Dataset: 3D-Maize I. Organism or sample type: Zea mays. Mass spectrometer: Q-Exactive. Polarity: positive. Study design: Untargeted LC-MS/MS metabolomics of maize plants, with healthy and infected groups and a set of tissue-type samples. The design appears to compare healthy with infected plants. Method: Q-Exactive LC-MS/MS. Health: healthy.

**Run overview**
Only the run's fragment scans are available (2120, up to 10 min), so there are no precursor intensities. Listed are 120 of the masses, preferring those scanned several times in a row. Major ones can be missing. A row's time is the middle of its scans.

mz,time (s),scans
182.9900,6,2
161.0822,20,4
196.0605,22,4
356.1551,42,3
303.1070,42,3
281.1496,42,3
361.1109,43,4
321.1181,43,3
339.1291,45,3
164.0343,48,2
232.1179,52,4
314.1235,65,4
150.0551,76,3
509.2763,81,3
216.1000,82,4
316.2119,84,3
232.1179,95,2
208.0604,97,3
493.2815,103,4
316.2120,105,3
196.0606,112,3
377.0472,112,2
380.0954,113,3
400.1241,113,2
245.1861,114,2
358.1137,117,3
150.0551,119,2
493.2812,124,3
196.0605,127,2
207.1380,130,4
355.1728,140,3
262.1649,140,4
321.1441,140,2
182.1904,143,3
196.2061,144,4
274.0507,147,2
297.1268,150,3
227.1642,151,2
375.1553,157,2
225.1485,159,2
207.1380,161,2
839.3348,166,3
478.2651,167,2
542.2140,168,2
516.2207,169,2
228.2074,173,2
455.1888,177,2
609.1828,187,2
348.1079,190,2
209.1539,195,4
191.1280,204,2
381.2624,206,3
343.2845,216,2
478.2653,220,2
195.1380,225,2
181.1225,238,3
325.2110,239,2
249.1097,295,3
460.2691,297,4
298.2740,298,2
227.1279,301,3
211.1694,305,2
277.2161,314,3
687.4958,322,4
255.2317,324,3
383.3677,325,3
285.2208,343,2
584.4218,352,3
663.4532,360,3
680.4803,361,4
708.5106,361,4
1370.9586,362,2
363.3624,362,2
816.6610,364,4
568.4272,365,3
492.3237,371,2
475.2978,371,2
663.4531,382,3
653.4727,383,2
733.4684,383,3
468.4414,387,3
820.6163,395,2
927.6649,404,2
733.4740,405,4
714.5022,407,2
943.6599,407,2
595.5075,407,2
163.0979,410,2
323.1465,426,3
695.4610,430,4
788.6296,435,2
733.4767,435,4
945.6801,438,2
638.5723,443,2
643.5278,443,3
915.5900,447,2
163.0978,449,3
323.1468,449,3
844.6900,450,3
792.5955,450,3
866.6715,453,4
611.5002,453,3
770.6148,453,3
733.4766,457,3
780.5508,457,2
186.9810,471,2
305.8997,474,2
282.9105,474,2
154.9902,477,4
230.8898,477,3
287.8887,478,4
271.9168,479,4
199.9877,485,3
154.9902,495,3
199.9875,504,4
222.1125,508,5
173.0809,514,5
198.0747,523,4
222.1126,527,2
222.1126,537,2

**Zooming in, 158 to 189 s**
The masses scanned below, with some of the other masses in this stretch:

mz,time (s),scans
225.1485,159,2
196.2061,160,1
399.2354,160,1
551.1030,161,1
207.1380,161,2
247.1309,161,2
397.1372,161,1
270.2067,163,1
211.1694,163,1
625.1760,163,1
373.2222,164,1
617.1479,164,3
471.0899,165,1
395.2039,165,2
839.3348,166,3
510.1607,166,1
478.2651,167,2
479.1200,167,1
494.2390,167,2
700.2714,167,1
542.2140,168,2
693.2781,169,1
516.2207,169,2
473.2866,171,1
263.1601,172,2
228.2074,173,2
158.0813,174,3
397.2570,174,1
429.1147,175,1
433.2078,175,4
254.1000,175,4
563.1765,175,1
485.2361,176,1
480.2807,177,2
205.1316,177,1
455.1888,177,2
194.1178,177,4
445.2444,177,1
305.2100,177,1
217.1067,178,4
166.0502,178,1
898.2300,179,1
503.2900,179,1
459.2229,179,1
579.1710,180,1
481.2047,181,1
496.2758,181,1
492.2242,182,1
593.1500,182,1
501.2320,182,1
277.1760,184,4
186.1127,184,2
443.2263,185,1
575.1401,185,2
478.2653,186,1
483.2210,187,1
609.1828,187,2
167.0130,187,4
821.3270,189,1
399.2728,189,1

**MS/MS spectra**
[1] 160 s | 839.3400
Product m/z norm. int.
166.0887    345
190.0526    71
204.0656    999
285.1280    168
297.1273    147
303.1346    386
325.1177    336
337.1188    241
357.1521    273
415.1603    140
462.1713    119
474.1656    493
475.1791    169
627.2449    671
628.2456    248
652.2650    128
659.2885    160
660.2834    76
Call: [M+H]+ of C41H50N4O15; probably Ep-PxB-2, COC(=O)C1C(=O)c2c([nH]c(Cc3[nH]c(C=O)c(C)c3CCOC3OC(CO)C(O)C(O)C3O)c2C)C1c1[nH]c(C=C2NC(=O)C(C(O)CO)=C2C)c(C)c1CCC(=O)O or a near isomer. Class: Tetrapyrroles and derivatives.
Chance of each structure for C41H50N4O15 [M+H]+: 47% Ep-PxB-2, COC(=O)C1C(=O)c2c([nH]c(Cc3[nH]c(C=O)c(C)c3CCOC3OC(CO)C(O)C(O)C3O)c2C)C1c1[nH]c(C=C2NC(=O)C(C(O)CO)=C2C)c(C)c1CCC(=O)O; 53% other
Assigned peaks: 204.0656 = C11H10NO3+; 285.1280 = C21H17O+; 297.1273 = C22H17O+; 303.1346 = C16H19N2O4+; 325.1177 = C18H17N2O4+; 337.1188 = C19H17N2O4+; 357.1521 = C12H25N2O10+; 415.1603 = C19H27O10+; 474.1656 = C26H24N3O6+; 660.2834 = C37H42NO10+

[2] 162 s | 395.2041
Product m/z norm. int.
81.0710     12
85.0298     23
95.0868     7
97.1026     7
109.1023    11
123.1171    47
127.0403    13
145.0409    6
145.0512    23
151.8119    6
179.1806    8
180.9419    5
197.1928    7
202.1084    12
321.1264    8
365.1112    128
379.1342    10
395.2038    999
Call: Best ion formula, uncertain: C19H32NaO7+. This spectrum alone may not be enough to confirm it.

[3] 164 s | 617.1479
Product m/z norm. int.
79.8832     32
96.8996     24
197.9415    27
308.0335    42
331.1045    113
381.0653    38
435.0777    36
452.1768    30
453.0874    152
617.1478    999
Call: [M+Na]+ of C27H30O15; a weak lead is kaempferol-3-O-rutinoside, CC1OC(OCC2OC(Oc3c(-c4ccc(O)cc4)oc4cc(O)cc(O)c4c3=O)C(O)C(O)C2O)C(O)C(O)C1O or something close to it. Class: Flavonoids.
Assigned peaks: 331.1045 = C14H19O9+; 381.0653 = C11H18NaO13+; 617.1478 = C27H30NaO15+ precursor

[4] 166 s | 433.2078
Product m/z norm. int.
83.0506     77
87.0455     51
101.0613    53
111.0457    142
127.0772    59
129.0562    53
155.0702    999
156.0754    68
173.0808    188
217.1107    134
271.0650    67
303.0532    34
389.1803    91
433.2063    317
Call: Tentatively Lactone G (AA-DEG), O=C1CCCCC(=O)OCCOCCO1 (C10H16O5, [2M+H]+). Another ion of the same compound would help confirm this.
Assigned peaks: 155.0702 = C8H11O3+; 173.0808 = C8H13O4+; 389.1803 = C18H29O9+; 433.2063 = C20H33O10+ precursor

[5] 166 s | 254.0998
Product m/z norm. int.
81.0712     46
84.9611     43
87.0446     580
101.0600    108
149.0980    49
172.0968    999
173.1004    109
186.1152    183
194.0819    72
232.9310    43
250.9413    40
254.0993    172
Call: Tentatively 2-[acetyl(2-acetyloxyethyl)amino]ethyl acetate, CC(=O)OCCN(CCOC(C)=O)C(C)=O (C10H17NO5, [M+Na]+).
Chance of each structure for C10H17NO5 [M+Na]+: 62% 2-[acetyl(2-acetyloxyethyl)amino]ethyl acetate, CC(=O)OCCN(CCOC(C)=O)C(C)=O; 38% other
Assigned peaks: 87.0446 = C4H7O2+; 101.0600 = C5H9O2+; 172.0968 = C8H14NO3+; 194.0819 = C10H12NO3+; 254.0993 = C10H17NNaO5+ precursor

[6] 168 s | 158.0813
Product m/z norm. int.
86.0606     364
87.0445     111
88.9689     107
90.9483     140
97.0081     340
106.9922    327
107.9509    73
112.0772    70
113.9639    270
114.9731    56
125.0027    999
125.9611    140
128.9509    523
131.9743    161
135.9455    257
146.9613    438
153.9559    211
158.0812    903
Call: Ion formula C7H12NO3+; adduct and structure open. Another ion of the same compound would help confirm this. Some main peaks are unassigned, so the spectrum may be mixed.

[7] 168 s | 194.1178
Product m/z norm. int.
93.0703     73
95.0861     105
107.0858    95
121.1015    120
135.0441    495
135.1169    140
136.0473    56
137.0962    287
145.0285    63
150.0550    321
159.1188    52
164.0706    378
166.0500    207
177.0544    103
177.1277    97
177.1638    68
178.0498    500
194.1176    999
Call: Ion formula C11H16NO2+; adduct and structure open.
Assigned peaks: 93.0703 = C7H9+; 95.0861 = C7H11+; 107.0858 = C8H11+; 121.1015 = C9H13+; 135.0441 = C8H7O2+; 135.1169 = C10H15+; 137.0962 = C9H13O+; 150.0550 = C8H8NO2+; 164.0706 = C9H10NO2+; 194.1176 = C11H16NO2+ precursor

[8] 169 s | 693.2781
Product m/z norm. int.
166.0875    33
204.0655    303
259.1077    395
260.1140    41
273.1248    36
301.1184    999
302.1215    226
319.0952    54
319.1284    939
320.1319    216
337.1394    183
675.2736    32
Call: Ion C35H41N4O11+, likely [M+H]+ of C35H40N4O11; structure open. Class: Tetrapyrroles and derivatives.
Chance of each structure for C35H40N4O11 [M+H]+: 11% COC(=O)C1C(=O)c2c([nH]c(Cc3[nH]c(C=O)c(C)c3CCO)c2C)C1c1[nH]c(C=C2NC(=O)C(C(O)CO)=C2CO)c(C)c1CCC(=O)O (in silico); 89% other
Assigned peaks: 204.0655 = C11H10NO3+; 259.1077 = C14H15N2O3+; 301.1184 = C16H17N2O4+; 319.0952 = C15H15N2O6+; 319.1284 = C16H19N2O5+; 337.1394 = C16H21N2O6+

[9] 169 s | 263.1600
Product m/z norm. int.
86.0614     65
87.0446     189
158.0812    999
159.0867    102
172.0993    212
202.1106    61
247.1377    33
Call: Best ion formula, uncertain: C11H23N2O5+.
Chance of each structure: 6% NCCOCCOCCNC(=O)CCCC(=O)O as [M+H]+; 6% 2-(butanoylamino)-5-ethoxy-5-oxopentanoic acid, CCCC(=O)NC(CCC(=O)OCC)C(=O)O as [M+NH4]+; 88% other
Assigned peaks: 87.0446 = C4H7O2+; 158.0812 = C7H12NO3+; 172.0993 = C11H12N2+•

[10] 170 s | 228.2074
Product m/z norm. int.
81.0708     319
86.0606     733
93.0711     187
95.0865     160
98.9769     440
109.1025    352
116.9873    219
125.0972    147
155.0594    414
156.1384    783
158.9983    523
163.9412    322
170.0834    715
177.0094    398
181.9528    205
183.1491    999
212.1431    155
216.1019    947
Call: Best ion formula, uncertain: C12H26N3O+. This scan alone may not settle the call.

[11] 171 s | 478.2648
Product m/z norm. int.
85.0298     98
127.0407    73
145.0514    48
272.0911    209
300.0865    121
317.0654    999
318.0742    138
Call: Best ion formula, uncertain: C22H40NO10+. This scan alone may not settle the call. Some main peaks are unassigned, so the spectrum may be mixed.

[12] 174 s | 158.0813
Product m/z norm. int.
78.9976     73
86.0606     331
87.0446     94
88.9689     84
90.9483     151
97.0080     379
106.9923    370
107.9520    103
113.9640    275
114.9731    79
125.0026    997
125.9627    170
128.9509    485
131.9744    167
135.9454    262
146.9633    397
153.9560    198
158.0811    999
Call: Ion formula C7H12NO3+; adduct and structure open. Another ion of the same compound would help confirm this. Some main peaks are unassigned, so the spectrum may be mixed.

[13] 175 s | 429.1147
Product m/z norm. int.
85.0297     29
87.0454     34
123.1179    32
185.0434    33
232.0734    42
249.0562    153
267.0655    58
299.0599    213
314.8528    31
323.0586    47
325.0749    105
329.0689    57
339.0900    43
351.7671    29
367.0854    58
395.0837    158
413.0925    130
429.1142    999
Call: Fragments with one fitting formula: 123.1179 C9H15+. Formula: undetermined. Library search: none.

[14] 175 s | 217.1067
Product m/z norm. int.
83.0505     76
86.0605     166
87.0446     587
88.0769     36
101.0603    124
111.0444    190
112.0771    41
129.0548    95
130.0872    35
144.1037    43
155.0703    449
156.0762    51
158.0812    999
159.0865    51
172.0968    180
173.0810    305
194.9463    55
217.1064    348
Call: Ion formula C10H17O5+; adduct and structure open. May be an in-source fragment.
Assigned peaks: 87.0446 = C4H7O2+; 101.0603 = C5H9O2+; 111.0444 = C6H7O2+; 129.0548 = C6H9O3+; 155.0703 = C8H11O3+; 173.0810 = C8H13O4+; 217.1064 = C10H17O5+ precursor

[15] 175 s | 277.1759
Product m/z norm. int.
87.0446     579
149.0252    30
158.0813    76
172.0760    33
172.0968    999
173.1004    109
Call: Best ion formula, uncertain: C12H25N2O5+.
Assigned peaks: 87.0446 = C4H7O2+; 158.0813 = C7H12NO3+; 172.0968 = C8H14NO3+

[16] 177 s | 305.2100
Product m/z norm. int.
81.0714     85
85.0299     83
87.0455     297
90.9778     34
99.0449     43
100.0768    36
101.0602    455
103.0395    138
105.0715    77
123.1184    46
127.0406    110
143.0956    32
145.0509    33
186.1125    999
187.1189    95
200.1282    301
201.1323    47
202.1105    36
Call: Fragments with one fitting formula: 103.0395 C4H7O3+, 101.0602 C5H9O2+. Formula: undetermined. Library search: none.

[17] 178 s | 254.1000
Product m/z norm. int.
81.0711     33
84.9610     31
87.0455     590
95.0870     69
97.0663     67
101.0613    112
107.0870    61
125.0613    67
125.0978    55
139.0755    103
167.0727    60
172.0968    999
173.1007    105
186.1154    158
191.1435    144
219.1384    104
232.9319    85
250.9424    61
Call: Ion formula C10H17NNaO5+; adduct and structure open. Another ion of the same compound would help confirm this.

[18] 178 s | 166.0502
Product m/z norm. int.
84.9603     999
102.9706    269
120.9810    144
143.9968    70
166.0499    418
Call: Likely calcium adduct ion: CaC2H12N3O3+.

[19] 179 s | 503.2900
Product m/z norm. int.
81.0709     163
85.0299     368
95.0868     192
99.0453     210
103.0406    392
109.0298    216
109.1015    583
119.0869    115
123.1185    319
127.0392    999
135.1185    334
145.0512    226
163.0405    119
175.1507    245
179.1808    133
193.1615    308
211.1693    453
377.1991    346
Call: Fragments with one fitting formula: 109.1015 C8H13+, 81.0709 C6H9+. Formula: undetermined. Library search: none.

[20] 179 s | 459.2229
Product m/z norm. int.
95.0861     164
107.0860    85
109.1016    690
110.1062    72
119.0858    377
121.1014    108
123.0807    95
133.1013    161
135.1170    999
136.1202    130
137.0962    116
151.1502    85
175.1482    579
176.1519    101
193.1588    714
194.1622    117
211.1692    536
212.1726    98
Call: [M+H]+ of C22H34O10; a weak lead is CC1=CC(=O)CC(C)(C)C1CCC(C)OC1OC(COC(=O)CC(=O)O)C(O)C(O)C1O or something close to it. Class: Fatty Acyls.
Assigned peaks: 95.0861 = C7H11+; 107.0860 = C8H11+; 109.1016 = C8H13+; 119.0858 = C9H11+; 121.1014 = C9H13+; 123.0807 = C8H11O+; 133.1013 = C10H13+; 135.1170 = C10H15+; 137.0962 = C9H13O+; 175.1482 = C13H19+; 193.1588 = C13H21O+; 211.1692 = C13H23O2+

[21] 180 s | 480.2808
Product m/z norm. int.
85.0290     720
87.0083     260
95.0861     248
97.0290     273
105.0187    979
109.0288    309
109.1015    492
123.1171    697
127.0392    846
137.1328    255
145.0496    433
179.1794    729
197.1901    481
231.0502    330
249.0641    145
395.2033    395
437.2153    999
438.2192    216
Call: Ion C22H42NO10+, likely [M+NH4]+ of C22H38O10; structure open.
Assigned peaks: 85.0290 = C4H5O2+; 87.0083 = C3H3O3+; 95.0861 = C7H11+; 97.0290 = C5H5O2+; 105.0187 = C3H5O4+; 109.0288 = C6H5O2+; 109.1015 = C8H13+; 123.1171 = C9H15+; 127.0392 = C6H7O3+; 137.1328 = C10H17+; 145.0496 = C6H9O4+; 179.1794 = C13H23+; 197.1901 = C13H25O+; 231.0502 = C9H11O7+; 249.0641 = C12H11NO5+•

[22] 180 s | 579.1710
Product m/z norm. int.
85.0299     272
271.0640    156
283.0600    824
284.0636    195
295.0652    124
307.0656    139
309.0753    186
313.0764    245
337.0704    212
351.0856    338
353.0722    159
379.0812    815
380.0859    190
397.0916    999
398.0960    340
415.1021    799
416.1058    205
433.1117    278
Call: [M+H]+ of C27H30O14; probably isovitexin 2''-O-rhamnoside, CC1OC(OC2C(c3c(O)cc4oc(-c5ccc(O)cc5)cc(=O)c4c3O)OC(CO)C(O)C2O)C(O)C(O)C1O or a near isomer.
Assigned peaks: 283.0600 = C16H11O5+; 307.0656 = C11H15O10+; 309.0753 = C18H13O5+; 313.0764 = C10H17O11+; 337.0704 = C19H13O6+; 353.0722 = C12H17O12+; 397.0916 = C21H17O8+; 415.1021 = C21H19O9+

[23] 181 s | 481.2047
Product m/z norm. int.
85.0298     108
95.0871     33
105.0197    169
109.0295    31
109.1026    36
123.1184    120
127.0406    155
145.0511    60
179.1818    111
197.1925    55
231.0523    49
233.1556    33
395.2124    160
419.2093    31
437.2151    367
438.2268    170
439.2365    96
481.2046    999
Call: Elutes with scan 20, and together they fit one molecule, C22H34O10, as [M+H]+ there and [M+Na]+ here. That would make the ion C22H34NaO10+.

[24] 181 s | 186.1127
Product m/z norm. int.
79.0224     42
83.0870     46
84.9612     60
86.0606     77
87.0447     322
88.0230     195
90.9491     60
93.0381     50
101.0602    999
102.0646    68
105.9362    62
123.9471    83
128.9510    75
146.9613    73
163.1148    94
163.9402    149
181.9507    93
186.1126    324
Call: Best ion formula, uncertain: C9H16NO3+.
Assigned peaks: 86.0606 = C4H8NO+; 87.0447 = C4H7O2+; 101.0602 = C5H9O2+; 186.1126 = C9H16NO3+ precursor

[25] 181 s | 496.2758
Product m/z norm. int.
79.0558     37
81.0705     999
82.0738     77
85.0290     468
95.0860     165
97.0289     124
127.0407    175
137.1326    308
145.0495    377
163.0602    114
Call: [M+NH4]+ of C22H38O11; a weak lead is Jasminoside N, CC(C)=CCCC(C)=CCOC1OC(COC2OC(CO)C(O)C(O)C2O)C(O)C(O)C1O or something close to it. Class: Prenol lipids.
Chance of each structure for C22H38O11 [M+NH4]+: 12% Jasminoside N, CC(C)=CCCC(C)=CCOC1OC(COC2OC(CO)C(O)C(O)C2O)C(O)C(O)C1O; 9% C=CC(C)(CCC=C(C)C)OC1OC(CO)C(OC2OC(CO)C(O)C(O)C2O)C(O)C1O; 6% CC(C)=CCCC(C)=CCOC1OC(CO)C(OC2OC(CO)C(O)C(O)C2O)C(O)C1O; 3% C=CC(C)(CCC=C(C)C)OC1OC(COC2OC(CO)C(O)C(O)C2O)C(O)C(O)C1O (in silico); 70% other
Assigned peaks: 81.0705 = C6H9+; 85.0290 = C4H5O2+; 95.0860 = C7H11+; 97.0289 = C5H5O2+; 137.1326 = C10H17+; 145.0495 = C6H9O4+; 163.0602 = C6H11O5+

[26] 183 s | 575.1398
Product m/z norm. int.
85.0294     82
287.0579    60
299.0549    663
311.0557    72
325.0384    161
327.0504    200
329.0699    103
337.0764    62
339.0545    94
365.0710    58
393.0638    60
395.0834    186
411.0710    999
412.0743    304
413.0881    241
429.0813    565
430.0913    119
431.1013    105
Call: Ion C27H27O14+, likely [M+H]+ of C27H26O14; structure open. Class: Flavonoids.
Assigned peaks: 85.0294 = C4H5O2+; 299.0549 = C16H11O6+; 311.0557 = C17H11O6+; 327.0504 = C17H11O7+; 337.0764 = C12H17O11+; 365.0710 = C13H17O12+; 393.0638 = C21H13O8+; 395.0834 = C14H19O13+; 411.0710 = C21H15O9+; 413.0881 = C21H17O9+; 429.0813 = C21H17O10+; 430.0913 = C21H18O10+•

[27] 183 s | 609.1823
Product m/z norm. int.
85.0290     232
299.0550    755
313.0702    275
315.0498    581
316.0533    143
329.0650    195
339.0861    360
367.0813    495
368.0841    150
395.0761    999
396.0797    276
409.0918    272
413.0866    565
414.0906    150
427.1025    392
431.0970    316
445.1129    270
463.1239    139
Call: Ion formula C28H33O15+; adduct and structure open. Class: Flavonoids.
Assigned peaks: 85.0290 = C4H5O2+; 299.0550 = C16H11O6+; 313.0702 = C17H13O6+; 315.0498 = C16H11O7+; 329.0650 = C17H13O7+; 339.0861 = C19H15O6+; 367.0813 = C20H15O7+; 413.0866 = C21H17O9+; 427.1025 = C22H19O9+; 431.0970 = C21H19O10+; 445.1129 = C22H21O10+; 463.1239 = C22H23O11+

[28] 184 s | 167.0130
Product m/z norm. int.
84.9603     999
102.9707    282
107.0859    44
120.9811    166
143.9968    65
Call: Reads as inorganic or metal-containing ion.

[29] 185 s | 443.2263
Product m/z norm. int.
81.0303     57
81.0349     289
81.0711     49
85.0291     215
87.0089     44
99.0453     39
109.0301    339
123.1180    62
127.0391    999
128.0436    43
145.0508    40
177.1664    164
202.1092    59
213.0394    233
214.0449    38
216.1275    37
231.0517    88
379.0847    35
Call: Best ion formula, uncertain: C22H35O9+. Another ion of the same compound would help confirm this.
Assigned peaks: 81.0711 = C6H9+; 85.0291 = C4H5O2+; 87.0089 = C3H3O3+; 123.1180 = C9H15+; 127.0391 = C6H7O3+; 145.0508 = C6H9O4+; 213.0394 = C9H9O6+; 231.0517 = C9H11O7+

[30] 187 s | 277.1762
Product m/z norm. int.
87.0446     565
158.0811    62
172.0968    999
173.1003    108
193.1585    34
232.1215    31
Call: Best ion formula, uncertain: C12H25N2O5+.
Assigned peaks: 87.0446 = C4H7O2+; 158.0811 = C7H12NO3+; 172.0968 = C8H14NO3+

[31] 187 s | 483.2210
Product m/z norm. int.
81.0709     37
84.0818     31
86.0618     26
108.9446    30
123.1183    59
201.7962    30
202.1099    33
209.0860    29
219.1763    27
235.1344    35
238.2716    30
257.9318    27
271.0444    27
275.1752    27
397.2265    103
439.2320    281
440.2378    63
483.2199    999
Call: Precursor loses CO2 to 439.2320. Fragments with one fitting formula: 84.0818 C5H10N+, 81.0709 C6H9+. Formula: undetermined. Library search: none.

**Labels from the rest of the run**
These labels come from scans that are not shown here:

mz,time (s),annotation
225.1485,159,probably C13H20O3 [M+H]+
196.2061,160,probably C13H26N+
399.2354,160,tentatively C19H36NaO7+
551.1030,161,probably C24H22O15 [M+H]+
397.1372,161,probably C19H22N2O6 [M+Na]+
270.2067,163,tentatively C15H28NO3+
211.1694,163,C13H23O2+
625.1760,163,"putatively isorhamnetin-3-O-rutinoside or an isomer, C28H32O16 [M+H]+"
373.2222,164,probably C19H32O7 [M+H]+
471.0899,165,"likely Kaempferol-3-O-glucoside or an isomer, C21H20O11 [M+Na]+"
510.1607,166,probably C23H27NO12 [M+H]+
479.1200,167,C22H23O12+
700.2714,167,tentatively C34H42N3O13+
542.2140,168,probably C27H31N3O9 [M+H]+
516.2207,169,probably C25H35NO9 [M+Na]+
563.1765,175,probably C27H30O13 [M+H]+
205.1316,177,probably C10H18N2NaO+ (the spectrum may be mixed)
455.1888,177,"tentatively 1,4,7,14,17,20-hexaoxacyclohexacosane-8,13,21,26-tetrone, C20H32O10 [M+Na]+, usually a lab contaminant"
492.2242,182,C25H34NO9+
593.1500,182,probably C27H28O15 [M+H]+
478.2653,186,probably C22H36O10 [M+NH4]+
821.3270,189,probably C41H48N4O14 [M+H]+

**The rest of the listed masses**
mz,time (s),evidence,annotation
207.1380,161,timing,probably [M+H-H2O]+ of the molecule that gives 225.1485 (C13H20O3)
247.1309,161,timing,probably [M+Na]+ of the molecule that gives 225.1485 (C13H20O3)
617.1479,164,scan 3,"tentatively kaempferol-3-O-rutinoside or an isomer, C27H30O15 [M+Na]+"
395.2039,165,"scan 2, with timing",probably [M+Na]+ of the molecule that gives 373.2222 (C19H32O7)
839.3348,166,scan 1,"likely Ep-PxB-2 or an isomer, C41H50N4O15 [M+H]+"
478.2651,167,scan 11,tentatively C22H40NO10+ (the spectrum may be mixed)
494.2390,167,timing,probably [M+H]+ of the molecule that gives 516.2207 (C25H35NO9)
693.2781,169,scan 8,probably C35H40N4O11 [M+H]+
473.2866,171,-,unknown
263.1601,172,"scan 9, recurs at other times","tentatively C11H23N2O5+ (perhaps background, or a peak's tail)"
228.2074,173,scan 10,tentatively C12H26N3O+
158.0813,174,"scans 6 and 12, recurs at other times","probably C7H12NO3+ (the spectrum may be mixed) (perhaps background, or a peak's tail)"
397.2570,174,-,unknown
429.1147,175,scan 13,unknown
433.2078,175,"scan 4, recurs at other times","tentatively Lactone G (AA-DEG), C10H16O5 [2M+H]+, usually a lab contaminant (perhaps background, or a peak's tail)"
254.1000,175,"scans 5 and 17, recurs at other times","tentatively 2-[acetyl(2-acetyloxyethyl)amino]ethyl acetate, C10H17NO5 [M+Na]+, usually a lab contaminant (perhaps background, or a peak's tail)"
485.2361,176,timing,probably [M+Na]+ of the molecule that gives 480.2807 (C22H38O10)
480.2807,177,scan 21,probably C22H38O10 [M+NH4]+
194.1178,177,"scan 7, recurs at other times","C11H16NO2+ (perhaps background, or a peak's tail)"
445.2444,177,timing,probably [M+H-H2O]+ of the molecule that gives 480.2807 (C22H38O10)
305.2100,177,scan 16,unknown
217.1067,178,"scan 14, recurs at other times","probably C10H17O5+ (perhaps background, or a peak's tail)"
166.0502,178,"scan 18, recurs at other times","probably a calcium adduct ion (perhaps background, or a peak's tail)"
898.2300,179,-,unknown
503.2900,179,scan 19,unknown
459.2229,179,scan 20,"tentatively CC1=CC(=O)CC(C)(C)C1CCC(C)OC1OC(COC(=O)CC(=O)O)C(O)C(O)C1O or an isomer, C22H34O10 [M+H]+"
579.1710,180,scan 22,"likely isovitexin 2''-O-rhamnoside or an isomer, C27H30O14 [M+H]+"
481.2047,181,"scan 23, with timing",probably [M+Na]+ of the molecule that gives 459.2229 (C22H34O10)
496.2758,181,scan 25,"tentatively Jasminoside N or an isomer, C22H38O11 [M+NH4]+"
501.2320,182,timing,probably [M+Na]+ of the molecule that gives 496.2758 (tentatively Jasminoside N or an isomer)
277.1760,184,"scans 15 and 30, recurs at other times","tentatively C12H25N2O5+ (perhaps background, or a peak's tail)"
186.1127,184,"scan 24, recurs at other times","tentatively C9H16NO3+ (perhaps background, or a peak's tail)"
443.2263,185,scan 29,tentatively C22H35O9+
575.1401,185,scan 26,probably C27H26O14 [M+H]+
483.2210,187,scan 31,unknown
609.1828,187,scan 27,C28H33O15+
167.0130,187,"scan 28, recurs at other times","probably an inorganic or metal-containing ion (perhaps background, or a peak's tail)"
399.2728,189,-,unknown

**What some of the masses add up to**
- At 159 s, 3 masses probably come from one molecule, C13H20O3: 225.1485 [M+H]+, 247.1309 [M+Na]+ and 207.1380 [M+H-H2O]+.
- At 164 s, 2 masses probably come from one molecule, C19H32O7: 373.2222 [M+H]+ and 395.2039 [M+Na]+.
- At 169 s, 2 masses probably come from one molecule, C25H35NO9: 516.2207 [M+Na]+ and 494.2390 [M+H]+.
- At 177 s, 3 masses probably come from one molecule, C22H38O10: 480.2807 [M+NH4]+, 485.2361 [M+Na]+ and 445.2444 [M+H-H2O]+.
- At 179 s, 2 masses probably come from one molecule, tentatively CC1=CC(=O)CC(C)(C)C1CCC(C)OC1OC(COC(=O)CC(=O)O)C(O)C(O)C1O or an isomer (C22H34O10): 459.2229 [M+H]+ and 481.2047 [M+Na]+.
- At 181 s, 2 masses probably come from one molecule, tentatively Jasminoside N or an isomer (C22H38O11): 496.2758 [M+NH4]+ and 501.2320 [M+Na]+.